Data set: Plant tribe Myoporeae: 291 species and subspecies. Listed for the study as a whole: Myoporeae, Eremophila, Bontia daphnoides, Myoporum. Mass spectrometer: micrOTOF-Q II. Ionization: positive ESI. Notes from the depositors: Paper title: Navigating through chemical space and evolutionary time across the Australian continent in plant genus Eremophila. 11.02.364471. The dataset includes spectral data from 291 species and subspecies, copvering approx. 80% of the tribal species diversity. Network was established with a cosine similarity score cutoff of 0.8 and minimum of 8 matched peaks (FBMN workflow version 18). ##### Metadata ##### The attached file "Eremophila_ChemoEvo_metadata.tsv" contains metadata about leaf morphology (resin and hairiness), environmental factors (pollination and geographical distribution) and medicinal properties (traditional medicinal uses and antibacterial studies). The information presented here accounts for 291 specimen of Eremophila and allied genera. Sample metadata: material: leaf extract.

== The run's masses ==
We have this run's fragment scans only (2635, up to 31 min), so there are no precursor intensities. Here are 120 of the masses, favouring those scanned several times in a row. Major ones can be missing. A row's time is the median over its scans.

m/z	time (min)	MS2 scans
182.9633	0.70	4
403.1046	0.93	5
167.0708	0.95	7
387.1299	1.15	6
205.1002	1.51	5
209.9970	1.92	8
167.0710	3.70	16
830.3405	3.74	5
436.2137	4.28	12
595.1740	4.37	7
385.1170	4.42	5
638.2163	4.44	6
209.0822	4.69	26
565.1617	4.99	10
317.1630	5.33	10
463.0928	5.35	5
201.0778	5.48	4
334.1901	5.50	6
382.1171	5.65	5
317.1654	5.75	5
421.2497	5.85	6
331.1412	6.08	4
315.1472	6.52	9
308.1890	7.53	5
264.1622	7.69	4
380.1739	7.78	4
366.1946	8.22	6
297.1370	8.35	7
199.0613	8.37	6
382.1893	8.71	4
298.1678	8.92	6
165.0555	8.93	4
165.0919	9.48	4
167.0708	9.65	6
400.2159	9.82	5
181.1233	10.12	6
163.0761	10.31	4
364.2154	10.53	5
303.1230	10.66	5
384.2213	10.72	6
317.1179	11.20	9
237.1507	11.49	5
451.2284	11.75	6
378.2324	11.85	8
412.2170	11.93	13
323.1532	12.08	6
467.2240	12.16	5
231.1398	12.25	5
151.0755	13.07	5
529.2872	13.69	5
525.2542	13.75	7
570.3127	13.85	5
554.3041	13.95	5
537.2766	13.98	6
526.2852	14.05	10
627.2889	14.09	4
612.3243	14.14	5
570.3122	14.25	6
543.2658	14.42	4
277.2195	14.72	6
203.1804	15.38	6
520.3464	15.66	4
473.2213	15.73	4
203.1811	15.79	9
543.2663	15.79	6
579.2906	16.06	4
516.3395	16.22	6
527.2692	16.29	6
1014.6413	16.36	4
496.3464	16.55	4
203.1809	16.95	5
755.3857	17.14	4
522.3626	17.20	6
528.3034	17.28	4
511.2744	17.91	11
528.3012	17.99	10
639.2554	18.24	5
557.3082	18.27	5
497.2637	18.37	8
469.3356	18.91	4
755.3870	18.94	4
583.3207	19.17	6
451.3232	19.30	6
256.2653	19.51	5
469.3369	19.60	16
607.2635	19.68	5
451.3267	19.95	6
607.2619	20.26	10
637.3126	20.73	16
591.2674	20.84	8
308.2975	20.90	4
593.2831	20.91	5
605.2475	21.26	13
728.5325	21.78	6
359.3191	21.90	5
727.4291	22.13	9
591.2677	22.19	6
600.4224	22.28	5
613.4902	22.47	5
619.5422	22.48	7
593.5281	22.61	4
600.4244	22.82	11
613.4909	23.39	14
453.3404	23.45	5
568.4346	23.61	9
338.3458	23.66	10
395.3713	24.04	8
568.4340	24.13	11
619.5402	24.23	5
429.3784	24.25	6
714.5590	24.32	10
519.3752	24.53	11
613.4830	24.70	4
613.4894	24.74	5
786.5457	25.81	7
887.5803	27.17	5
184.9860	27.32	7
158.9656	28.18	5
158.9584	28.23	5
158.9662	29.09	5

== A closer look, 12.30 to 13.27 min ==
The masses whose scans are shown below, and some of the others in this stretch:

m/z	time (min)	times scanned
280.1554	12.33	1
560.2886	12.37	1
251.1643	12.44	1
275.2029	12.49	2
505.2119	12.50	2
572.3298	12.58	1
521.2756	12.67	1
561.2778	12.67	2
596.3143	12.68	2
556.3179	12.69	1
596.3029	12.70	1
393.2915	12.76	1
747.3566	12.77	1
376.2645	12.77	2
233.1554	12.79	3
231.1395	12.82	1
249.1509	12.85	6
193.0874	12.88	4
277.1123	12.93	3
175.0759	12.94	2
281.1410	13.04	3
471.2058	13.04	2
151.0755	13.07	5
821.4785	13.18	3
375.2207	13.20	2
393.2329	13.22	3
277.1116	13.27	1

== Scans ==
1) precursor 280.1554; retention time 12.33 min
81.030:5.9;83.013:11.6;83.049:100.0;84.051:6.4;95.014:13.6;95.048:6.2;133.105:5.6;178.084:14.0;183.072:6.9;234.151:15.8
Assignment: Tentative composition C15H22NO4+.
Peaks: m/z 83.013 C4H3O2+ | m/z 83.049 C5H7O+ | m/z 95.014 C5H3O2+ | m/z 95.048 C6H7O+

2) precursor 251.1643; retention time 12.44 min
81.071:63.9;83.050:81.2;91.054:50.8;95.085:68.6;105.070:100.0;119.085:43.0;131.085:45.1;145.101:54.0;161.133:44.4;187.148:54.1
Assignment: Ion C15H23O3+, likely [M+H]+ of C15H22O3; structure open.
Peaks: m/z 81.071 C6H9+ | m/z 83.050 C5H7O+ | m/z 91.054 C7H7+ | m/z 95.085 C7H11+ | m/z 105.070 C8H9+ | m/z 119.085 C9H11+ | m/z 131.085 C10H11+ | m/z 145.101 C11H13+ | m/z 161.133 C12H17+ | m/z 187.148 C14H19+

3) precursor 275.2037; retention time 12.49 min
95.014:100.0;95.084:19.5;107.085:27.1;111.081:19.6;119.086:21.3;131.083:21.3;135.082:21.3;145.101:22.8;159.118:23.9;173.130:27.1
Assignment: Tentative composition C18H27O2+.
Candidates for C18H26O2 [M+H]+, with the chance of each: CC12CCC3C4=CC(=O)CCC4CCC3C1CCC2O 9% | Nandrolone, CC12CCC3C4CCC(=O)C=C4CCC3C1CCC2O 7% | none of these 84%
Peaks: m/z 95.014 C5H3O2+ | m/z 107.085 C8H11+ | m/z 111.081 C7H11O+ | m/z 119.086 C9H11+ | m/z 145.101 C11H13+

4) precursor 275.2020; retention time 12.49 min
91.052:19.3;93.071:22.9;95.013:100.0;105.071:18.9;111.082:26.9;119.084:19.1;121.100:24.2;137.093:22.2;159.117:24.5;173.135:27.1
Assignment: The ion is C18H27O2+.
Candidates for C18H26O2 [M+H]+, with the chance of each: Nandrolone, CC12CCC3C4CCC(=O)C=C4CCC3C1CCC2O 26% | CC12CCC3C4=CC(=O)CCC4CCC3C1CCC2O 8% | none of these 66%
Peaks: m/z 91.052 C7H7+ | m/z 93.071 C7H9+ | m/z 95.013 C5H3O2+ | m/z 111.082 C7H11O+ | m/z 119.084 C9H11+ | m/z 121.100 C9H13+ | m/z 159.117 C12H15+

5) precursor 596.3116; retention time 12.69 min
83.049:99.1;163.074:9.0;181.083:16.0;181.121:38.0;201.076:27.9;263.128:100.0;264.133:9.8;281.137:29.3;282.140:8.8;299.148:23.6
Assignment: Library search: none. Tentative formulas, best first: C25H51NNaO11S+ 0.29.

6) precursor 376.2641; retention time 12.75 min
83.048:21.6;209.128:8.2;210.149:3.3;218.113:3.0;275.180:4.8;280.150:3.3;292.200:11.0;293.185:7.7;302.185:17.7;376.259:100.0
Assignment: Likely CC(C)(C)C(=O)Nc1cc(NC(=O)C(C)(C)C)cc(NC(=O)C(C)(C)C)c1 (C21H33N3O3, [M+H]+). A better scan would help confirm this.
Candidates for C21H33N3O3 [M+H]+, with the chance of each: CC(C)(C)C(=O)Nc1cc(NC(=O)C(C)(C)C)cc(NC(=O)C(C)(C)C)c1 70% | none of these 30%
Peaks: m/z 83.048 C5H7O+ | m/z 209.128 C11H17N2O2+ | m/z 210.149 C12H20NO2+ | m/z 292.200 C16H26N3O2+ | m/z 293.185 C16H25N2O3+ | m/z 302.185 C17H24N3O2+ | m/z 376.259 C21H34N3O3+ precursor

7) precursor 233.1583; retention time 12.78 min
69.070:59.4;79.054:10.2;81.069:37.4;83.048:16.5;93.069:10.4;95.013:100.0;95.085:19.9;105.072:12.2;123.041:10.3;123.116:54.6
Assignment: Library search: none. Tentative formulas, best first: C12H25O2S+ 0.51. The first would be C12H24O2S as [M+H]+. Assuming C12H25O2S+: assigned product ions: 123.116 C9H15+, 105.072 C5H13S+, 95.085 C7H11+, 93.069 C7H9+, 83.048 C5H7O+, 81.069 C6H9+, 79.054 C6H7+, 69.070 C5H9+.

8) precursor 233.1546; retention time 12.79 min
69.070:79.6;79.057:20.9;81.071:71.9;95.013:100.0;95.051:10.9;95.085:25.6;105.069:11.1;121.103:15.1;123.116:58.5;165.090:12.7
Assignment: The ion is C15H21O2+.
Candidates, with the chance of each: CC1(C)CCCC(C)(O)C1CC(=O)c1ccoc1 as [M+H-H2O]+ 11% | 1-(furan-3-yl)-4,8-dimethylnona-3,7-dien-1-one, CC(C)=CCCC(C)=CCC(=O)c1ccoc1 as [M+H]+ 8% | C=C1CCCC(C)(C)C1CC(=O)c1ccoc1 as [M+H]+ 4% | 1-(furan-3-yl)-5-hydroxy-4,8-dimethylnon-7-en-1-one, CC(C)=CCC(O)C(C)CCC(=O)c1ccoc1 as [M+H-H2O]+ 4% | none of these 73%
Peaks: m/z 69.070 C5H9+ | m/z 81.071 C6H9+ | m/z 95.013 C5H3O2+ | m/z 95.085 C7H11+ | m/z 105.069 C8H9+ | m/z 123.116 C9H15+ | m/z 165.090 C10H13O2+

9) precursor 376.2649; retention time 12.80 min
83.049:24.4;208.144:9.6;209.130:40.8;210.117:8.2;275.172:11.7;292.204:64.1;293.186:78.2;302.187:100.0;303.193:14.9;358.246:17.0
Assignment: Likely CC(C)(C)C(=O)Nc1cc(NC(=O)C(C)(C)C)cc(NC(=O)C(C)(C)C)c1 (C21H33N3O3, [M+H]+).
Candidates for C21H33N3O3 [M+H]+, with the chance of each: CC(C)(C)C(=O)Nc1cc(NC(=O)C(C)(C)C)cc(NC(=O)C(C)(C)C)c1 74% | none of these 26%
Peaks: m/z 83.049 C5H7O+ | m/z 208.144 C11H18N3O+ | m/z 209.130 C11H17N2O2+ | m/z 275.172 C16H23N2O2+ | m/z 293.186 C16H25N2O3+ | m/z 302.187 C17H24N3O2+ | m/z 358.246 C21H32N3O2+

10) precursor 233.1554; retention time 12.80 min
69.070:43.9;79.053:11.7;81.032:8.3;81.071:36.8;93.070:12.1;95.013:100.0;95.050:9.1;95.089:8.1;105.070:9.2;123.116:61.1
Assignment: The ion is C15H21O2+.
Candidates, with the chance of each: CC1(C)CCCC(C)(O)C1CC(=O)c1ccoc1 as [M+H-H2O]+ 11% | 1-(furan-3-yl)-4,8-dimethylnona-3,7-dien-1-one, CC(C)=CCCC(C)=CCC(=O)c1ccoc1 as [M+H]+ 8% | C=C1CCCC(C)(C)C1CC(=O)c1ccoc1 as [M+H]+ 4% | 1-(furan-3-yl)-5-hydroxy-4,8-dimethylnon-7-en-1-one, CC(C)=CCC(O)C(C)CCC(=O)c1ccoc1 as [M+H-H2O]+ 4% | none of these 73%
Peaks: m/z 69.070 C5H9+ | m/z 79.053 C6H7+ | m/z 81.032 C5H5O+ | m/z 81.071 C6H9+ | m/z 93.070 C7H9+ | m/z 95.013 C5H3O2+ | m/z 95.050 C6H7O+ | m/z 105.070 C8H9+ | m/z 123.116 C9H15+

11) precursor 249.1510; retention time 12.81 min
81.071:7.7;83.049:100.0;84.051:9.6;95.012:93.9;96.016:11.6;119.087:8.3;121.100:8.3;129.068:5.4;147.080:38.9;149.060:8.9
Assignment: Ion C15H21O3+, likely [M+H]+ of C15H20O3; structure open.
Candidates for C15H20O3 [M+H]+, with the chance of each: Dehydrongaione, CC(C)=CC(=O)CC1(C)CCC(c2ccoc2)O1 15% | 1-(furan-3-yl)-4,8-dimethylnon-7-ene-1,6-dione, CC(C)=CC(=O)CC(C)CCC(=O)c1ccoc1 15% | CC(C)=CC(=O)C1C(C)CCC1(O)c1ccoc1 5% | none of these 65%
Peaks: m/z 81.071 C6H9+ | m/z 83.049 C5H7O+ | m/z 95.012 C5H3O2+ | m/z 121.100 C9H13+ | m/z 129.068 C10H9+ | m/z 147.080 C10H11O+ | m/z 149.060 C9H9O2+

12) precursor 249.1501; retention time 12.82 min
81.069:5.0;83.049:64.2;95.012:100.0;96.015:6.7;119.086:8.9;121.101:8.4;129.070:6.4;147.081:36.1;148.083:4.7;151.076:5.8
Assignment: Ion C15H21O3+, likely [M+H]+ of C15H20O3; structure open.
Candidates for C15H20O3 [M+H]+, with the chance of each: Dehydrongaione, CC(C)=CC(=O)CC1(C)CCC(c2ccoc2)O1 15% | 1-(furan-3-yl)-4,8-dimethylnon-7-ene-1,6-dione, CC(C)=CC(=O)CC(C)CCC(=O)c1ccoc1 15% | CC(C)=CC(=O)C1C(C)CCC1(O)c1ccoc1 5% | none of these 65%
Peaks: m/z 81.069 C6H9+ | m/z 83.049 C5H7O+ | m/z 95.012 C5H3O2+ | m/z 119.086 C9H11+ | m/z 121.101 C9H13+ | m/z 129.070 C10H9+ | m/z 147.081 C10H11O+ | m/z 151.076 C9H11O2+

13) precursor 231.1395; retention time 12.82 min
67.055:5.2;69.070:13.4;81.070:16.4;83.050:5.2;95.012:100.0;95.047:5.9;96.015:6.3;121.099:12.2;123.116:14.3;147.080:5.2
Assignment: The ion is C15H19O2+.
Candidates for C15H20O3 [M+H-H2O]+, with the chance of each: 1-(furan-3-yl)-4,8-dimethylnon-7-ene-1,6-dione, CC(C)=CC(=O)CC(C)CCC(=O)c1ccoc1 22% | none of these 78%
Peaks: m/z 67.055 C5H7+ | m/z 69.070 C5H9+ | m/z 81.070 C6H9+ | m/z 83.050 C5H7O+ | m/z 95.012 C5H3O2+ | m/z 123.116 C9H15+ | m/z 147.080 C10H11O+

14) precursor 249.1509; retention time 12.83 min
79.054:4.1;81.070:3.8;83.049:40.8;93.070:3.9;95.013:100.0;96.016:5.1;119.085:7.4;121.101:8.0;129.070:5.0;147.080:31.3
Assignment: Ion C15H21O3+, likely [M+H]+ of C15H20O3; structure open.
Candidates, with the chance of each: 1-(furan-3-yl)-4,8-dimethylnon-7-ene-1,6-dione, CC(C)=CC(=O)CC(C)CCC(=O)c1ccoc1 as [M+H]+ 32% | Athanagrandione, CC(C)CC(=O)CC(C)(O)CCC(=O)c1ccoc1 as [M+H-H2O]+ 17% | none of these 51%
Peaks: m/z 79.054 C6H7+ | m/z 83.049 C5H7O+ | m/z 95.013 C5H3O2+ | m/z 119.085 C9H11+ | m/z 121.101 C9H13+ | m/z 129.070 C10H9+ | m/z 147.080 C10H11O+

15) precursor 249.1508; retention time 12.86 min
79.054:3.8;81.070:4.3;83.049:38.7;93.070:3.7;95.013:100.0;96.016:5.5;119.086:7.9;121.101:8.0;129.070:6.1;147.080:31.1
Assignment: Ion C15H21O3+, likely [M+H]+ of C15H20O3; structure open.
Candidates for C15H20O3 [M+H]+, with the chance of each: Dehydrongaione, CC(C)=CC(=O)CC1(C)CCC(c2ccoc2)O1 15% | 1-(furan-3-yl)-4,8-dimethylnon-7-ene-1,6-dione, CC(C)=CC(=O)CC(C)CCC(=O)c1ccoc1 15% | CC(C)=CC(=O)C1C(C)CCC1(O)c1ccoc1 5% | none of these 65%
Peaks: m/z 81.070 C6H9+ | m/z 83.049 C5H7O+ | m/z 95.013 C5H3O2+ | m/z 119.086 C9H11+ | m/z 121.101 C9H13+ | m/z 129.070 C10H9+ | m/z 147.080 C10H11O+

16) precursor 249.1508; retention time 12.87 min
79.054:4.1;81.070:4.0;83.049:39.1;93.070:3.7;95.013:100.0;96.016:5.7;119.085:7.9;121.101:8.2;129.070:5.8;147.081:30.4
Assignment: Ion C15H21O3+, likely [M+H]+ of C15H20O3; structure open.
Candidates, with the chance of each: 1-(furan-3-yl)-4,8-dimethylnon-7-ene-1,6-dione, CC(C)=CC(=O)CC(C)CCC(=O)c1ccoc1 as [M+H]+ 32% | Athanagrandione, CC(C)CC(=O)CC(C)(O)CCC(=O)c1ccoc1 as [M+H-H2O]+ 17% | none of these 51%
Peaks: m/z 79.054 C6H7+ | m/z 83.049 C5H7O+ | m/z 95.013 C5H3O2+ | m/z 119.085 C9H11+ | m/z 121.101 C9H13+ | m/z 129.070 C10H9+ | m/z 147.081 C10H11O+

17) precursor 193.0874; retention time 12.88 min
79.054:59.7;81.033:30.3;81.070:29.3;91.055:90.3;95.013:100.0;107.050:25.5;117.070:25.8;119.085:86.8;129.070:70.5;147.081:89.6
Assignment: The ion is C11H13O3+.
Peaks: m/z 79.054 C6H7+ | m/z 81.033 C5H5O+ | m/z 81.070 C6H9+ | m/z 91.055 C7H7+ | m/z 95.013 C5H3O2+ | m/z 107.050 C7H7O+ | m/z 117.070 C9H9+ | m/z 119.085 C9H11+ | m/z 129.070 C10H9+ | m/z 147.081 C10H11O+

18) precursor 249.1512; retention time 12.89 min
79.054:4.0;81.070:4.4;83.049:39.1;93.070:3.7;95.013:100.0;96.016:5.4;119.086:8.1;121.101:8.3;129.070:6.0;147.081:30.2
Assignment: Ion C15H21O3+, likely [M+H]+ of C15H20O3; structure open.
Candidates, with the chance of each: 1-(furan-3-yl)-4,8-dimethylnon-7-ene-1,6-dione, CC(C)=CC(=O)CC(C)CCC(=O)c1ccoc1 as [M+H]+ 32% | Athanagrandione, CC(C)CC(=O)CC(C)(O)CCC(=O)c1ccoc1 as [M+H-H2O]+ 17% | none of these 51%
Peaks: m/z 79.054 C6H7+ | m/z 81.070 C6H9+ | m/z 83.049 C5H7O+ | m/z 95.013 C5H3O2+ | m/z 119.086 C9H11+ | m/z 121.101 C9H13+ | m/z 129.070 C10H9+ | m/z 147.081 C10H11O+

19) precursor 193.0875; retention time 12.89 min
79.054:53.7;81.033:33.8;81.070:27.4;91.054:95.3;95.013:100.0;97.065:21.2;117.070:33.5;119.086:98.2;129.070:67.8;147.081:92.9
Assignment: The ion is C11H13O3+.
Peaks: m/z 79.054 C6H7+ | m/z 81.033 C5H5O+ | m/z 81.070 C6H9+ | m/z 91.054 C7H7+ | m/z 95.013 C5H3O2+ | m/z 97.065 C6H9O+ | m/z 117.070 C9H9+ | m/z 119.086 C9H11+ | m/z 129.070 C10H9+ | m/z 147.081 C10H11O+

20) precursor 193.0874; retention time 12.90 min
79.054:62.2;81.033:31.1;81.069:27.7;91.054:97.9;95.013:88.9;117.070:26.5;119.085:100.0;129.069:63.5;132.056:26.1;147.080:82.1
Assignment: The ion is C11H13O3+.
Peaks: m/z 79.054 C6H7+ | m/z 81.033 C5H5O+ | m/z 81.069 C6H9+ | m/z 91.054 C7H7+ | m/z 95.013 C5H3O2+ | m/z 117.070 C9H9+ | m/z 119.085 C9H11+ | m/z 129.069 C10H9+ | m/z 147.080 C10H11O+

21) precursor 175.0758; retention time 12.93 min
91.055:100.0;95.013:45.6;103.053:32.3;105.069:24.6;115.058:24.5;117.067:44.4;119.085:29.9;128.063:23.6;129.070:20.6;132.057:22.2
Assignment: The ion is C11H11O2+.
Peaks: m/z 91.055 C7H7+ | m/z 95.013 C5H3O2+ | m/z 103.053 C8H7+ | m/z 105.069 C8H9+ | m/z 119.085 C9H11+ | m/z 129.070 C10H9+

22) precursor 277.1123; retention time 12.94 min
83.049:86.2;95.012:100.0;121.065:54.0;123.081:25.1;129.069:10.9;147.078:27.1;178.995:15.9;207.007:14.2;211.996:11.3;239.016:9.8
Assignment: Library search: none. Tentative formulas, best first: C13H17N4OS+ 0.14. Low-mass fragments fit 123.081 C8H11O+.

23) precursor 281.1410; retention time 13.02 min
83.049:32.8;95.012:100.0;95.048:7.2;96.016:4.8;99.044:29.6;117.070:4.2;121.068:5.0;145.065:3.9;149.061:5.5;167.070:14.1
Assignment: Ion C15H21O5+, likely [M+H]+ of C15H20O5; structure open.
Peaks: m/z 83.049 C5H7O+ | m/z 95.012 C5H3O2+ | m/z 95.048 C6H7O+ | m/z 99.044 C5H7O2+ | m/z 117.070 C9H9+ | m/z 167.070 C9H11O3+

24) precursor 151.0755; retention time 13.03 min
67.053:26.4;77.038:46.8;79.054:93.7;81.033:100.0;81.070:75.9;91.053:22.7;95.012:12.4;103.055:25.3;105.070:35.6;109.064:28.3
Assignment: The ion is C9H11O2+.
Peaks: m/z 67.053 C5H7+ | m/z 77.038 C6H5+ | m/z 79.054 C6H7+ | m/z 81.033 C5H5O+ | m/z 81.070 C6H9+ | m/z 91.053 C7H7+ | m/z 95.012 C5H3O2+ | m/z 103.055 C8H7+ | m/z 105.070 C8H9+ | m/z 109.064 C7H9O+

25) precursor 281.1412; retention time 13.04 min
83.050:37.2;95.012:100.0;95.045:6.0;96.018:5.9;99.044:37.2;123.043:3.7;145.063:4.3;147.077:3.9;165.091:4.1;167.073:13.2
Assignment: Ion C15H21O5+, likely [M+H]+ of C15H20O5; structure open.
Peaks: m/z 83.050 C5H7O+ | m/z 95.012 C5H3O2+ | m/z 99.044 C5H7O2+ | m/z 145.063 C10H9O+ | m/z 165.091 C10H13O2+

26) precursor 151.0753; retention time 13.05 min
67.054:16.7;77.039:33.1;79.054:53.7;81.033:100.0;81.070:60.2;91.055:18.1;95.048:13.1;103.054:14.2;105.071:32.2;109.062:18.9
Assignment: The ion is C9H11O2+.
Peaks: m/z 67.054 C5H7+ | m/z 77.039 C6H5+ | m/z 79.054 C6H7+ | m/z 81.033 C5H5O+ | m/z 81.070 C6H9+ | m/z 91.055 C7H7+ | m/z 95.048 C6H7O+ | m/z 103.054 C8H7+ | m/z 105.071 C8H9+

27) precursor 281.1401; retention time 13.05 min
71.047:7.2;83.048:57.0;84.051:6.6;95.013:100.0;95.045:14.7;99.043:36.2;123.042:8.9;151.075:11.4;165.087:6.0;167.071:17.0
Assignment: Ion C15H21O5+, likely [M+H]+ of C15H20O5; structure open.
Peaks: m/z 83.048 C5H7O+ | m/z 95.013 C5H3O2+ | m/z 99.043 C5H7O2+ | m/z 151.075 C9H11O2+ | m/z 167.071 C9H11O3+

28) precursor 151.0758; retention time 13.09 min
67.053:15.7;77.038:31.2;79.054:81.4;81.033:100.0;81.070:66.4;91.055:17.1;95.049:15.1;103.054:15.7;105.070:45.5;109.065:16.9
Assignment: The ion is C9H11O2+.
Peaks: m/z 67.053 C5H7+ | m/z 77.038 C6H5+ | m/z 79.054 C6H7+ | m/z 81.033 C5H5O+ | m/z 81.070 C6H9+ | m/z 91.055 C7H7+ | m/z 95.049 C6H7O+ | m/z 103.054 C8H7+ | m/z 105.070 C8H9+ | m/z 109.065 C7H9O+

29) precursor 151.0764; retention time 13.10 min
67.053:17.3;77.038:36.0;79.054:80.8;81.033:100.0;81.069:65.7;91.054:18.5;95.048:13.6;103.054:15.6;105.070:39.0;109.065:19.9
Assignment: The ion is C9H11O2+.
Peaks: m/z 67.053 C5H7+ | m/z 77.038 C6H5+ | m/z 79.054 C6H7+ | m/z 81.033 C5H5O+ | m/z 81.069 C6H9+ | m/z 91.054 C7H7+ | m/z 95.048 C6H7O+ | m/z 103.054 C8H7+ | m/z 105.070 C8H9+ | m/z 109.065 C7H9O+

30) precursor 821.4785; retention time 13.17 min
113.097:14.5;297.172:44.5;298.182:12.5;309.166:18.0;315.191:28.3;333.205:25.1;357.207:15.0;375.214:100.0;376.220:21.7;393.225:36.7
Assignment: Tentative composition C44H69O14+.
Peaks: m/z 113.097 C7H13O+ | m/z 309.166 C17H25O5+ | m/z 333.205 C20H29O4+ | m/z 357.207 C22H29O4+ | m/z 375.214 C22H31O5+ | m/z 393.225 C22H33O6+

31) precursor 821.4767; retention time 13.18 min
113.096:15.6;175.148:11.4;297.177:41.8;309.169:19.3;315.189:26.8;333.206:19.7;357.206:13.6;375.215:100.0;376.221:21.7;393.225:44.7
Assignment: Tentative composition C44H69O14+.
Peaks: m/z 113.096 C7H13O+ | m/z 175.148 C13H19+ | m/z 309.169 C17H25O5+ | m/z 333.206 C20H29O4+ | m/z 357.206 C22H29O4+ | m/z 375.215 C22H31O5+ | m/z 393.225 C22H33O6+

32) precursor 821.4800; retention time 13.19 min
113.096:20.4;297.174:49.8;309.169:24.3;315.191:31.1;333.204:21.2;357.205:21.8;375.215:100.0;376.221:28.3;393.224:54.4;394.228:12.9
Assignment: Tentative composition C44H69O14+.
Peaks: m/z 113.096 C7H13O+ | m/z 309.169 C17H25O5+ | m/z 333.204 C20H29O4+ | m/z 357.205 C22H29O4+ | m/z 375.215 C22H31O5+ | m/z 393.224 C22H33O6+

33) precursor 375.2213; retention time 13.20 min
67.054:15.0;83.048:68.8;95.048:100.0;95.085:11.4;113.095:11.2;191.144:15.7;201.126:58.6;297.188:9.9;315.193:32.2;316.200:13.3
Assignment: The ion is C22H31O5+. Class: Prenol lipids. May be an in-source fragment.
Peaks: m/z 67.054 C5H7+ | m/z 83.048 C5H7O+ | m/z 95.048 C6H7O+ | m/z 95.085 C7H11+ | m/z 113.095 C7H13O+ | m/z 191.144 C13H19O+ | m/z 201.126 C14H17O+ | m/z 315.193 C20H27O3+

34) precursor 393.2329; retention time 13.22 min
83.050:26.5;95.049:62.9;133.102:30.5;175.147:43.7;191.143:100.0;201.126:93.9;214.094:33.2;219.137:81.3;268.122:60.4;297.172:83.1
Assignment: The ion is C22H33O6+. May be an in-source fragment.
Peaks: m/z 83.050 C5H7O+ | m/z 95.049 C6H7O+ | m/z 133.102 C10H13+ | m/z 175.147 C13H19+ | m/z 191.143 C13H19O+ | m/z 201.126 C14H17O+ | m/z 219.137 C14H19O2+

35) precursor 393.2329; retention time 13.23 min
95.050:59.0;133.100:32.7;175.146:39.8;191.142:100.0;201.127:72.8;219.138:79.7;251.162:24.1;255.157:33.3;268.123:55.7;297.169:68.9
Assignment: The ion is C22H33O6+. May be an in-source fragment.
Peaks: m/z 95.050 C6H7O+ | m/z 133.100 C10H13+ | m/z 175.146 C13H19+ | m/z 191.142 C13H19O+ | m/z 201.127 C14H17O+ | m/z 219.138 C14H19O2+ | m/z 251.162 C15H23O3+ | m/z 255.157 C14H23O4+ | m/z 297.169 C16H25O5+

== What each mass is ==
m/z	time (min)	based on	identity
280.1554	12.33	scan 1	tentatively C15H22NO4+
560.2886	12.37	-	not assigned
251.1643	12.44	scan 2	probably C15H22O3 [M+H]+
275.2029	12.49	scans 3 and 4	tentatively C18H27O2+
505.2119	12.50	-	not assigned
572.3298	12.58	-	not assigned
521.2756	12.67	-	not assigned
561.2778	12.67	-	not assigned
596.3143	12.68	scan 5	not assigned
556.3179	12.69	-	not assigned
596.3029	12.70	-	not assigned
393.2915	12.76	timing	probably [M+NH4]+ of the molecule that gives 376.2645 (C21H33N3O3), usually a lab contaminant
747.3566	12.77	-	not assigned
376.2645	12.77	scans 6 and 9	likely CC(C)(C)C(=O)Nc1cc(NC(=O)C(C)(C)C)cc(NC(=O)C(C)(C)C)c1, C21H33N3O3 [M+H]+, usually a lab contaminant
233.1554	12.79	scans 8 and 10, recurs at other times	C15H21O2+ (perhaps background, or a peak's tail)
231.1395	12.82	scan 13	C15H19O2+
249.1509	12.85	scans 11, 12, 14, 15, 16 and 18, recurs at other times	probably C15H20O3 [M+H]+ (perhaps background, or a peak's tail)
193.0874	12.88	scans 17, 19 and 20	C11H13O3+
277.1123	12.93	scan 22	not assigned
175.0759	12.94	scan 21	C11H11O2+
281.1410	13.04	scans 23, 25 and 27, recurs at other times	probably C15H20O5 [M+H]+ (perhaps background, or a peak's tail)
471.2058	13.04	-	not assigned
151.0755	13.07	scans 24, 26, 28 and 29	C9H11O2+
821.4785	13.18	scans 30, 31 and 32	tentatively C44H69O14+
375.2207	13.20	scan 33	C22H31O5+
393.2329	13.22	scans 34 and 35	C22H33O6+
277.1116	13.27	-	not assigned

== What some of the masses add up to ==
- At 12.77 min, 2 masses probably come from one molecule, likely CC(C)(C)C(=O)Nc1cc(NC(=O)C(C)(C)C)cc(NC(=O)C(C)(C)C)c1 (C21H33N3O3), usually a lab contaminant: 376.2645 [M+H]+ and 393.2915 [M+NH4]+.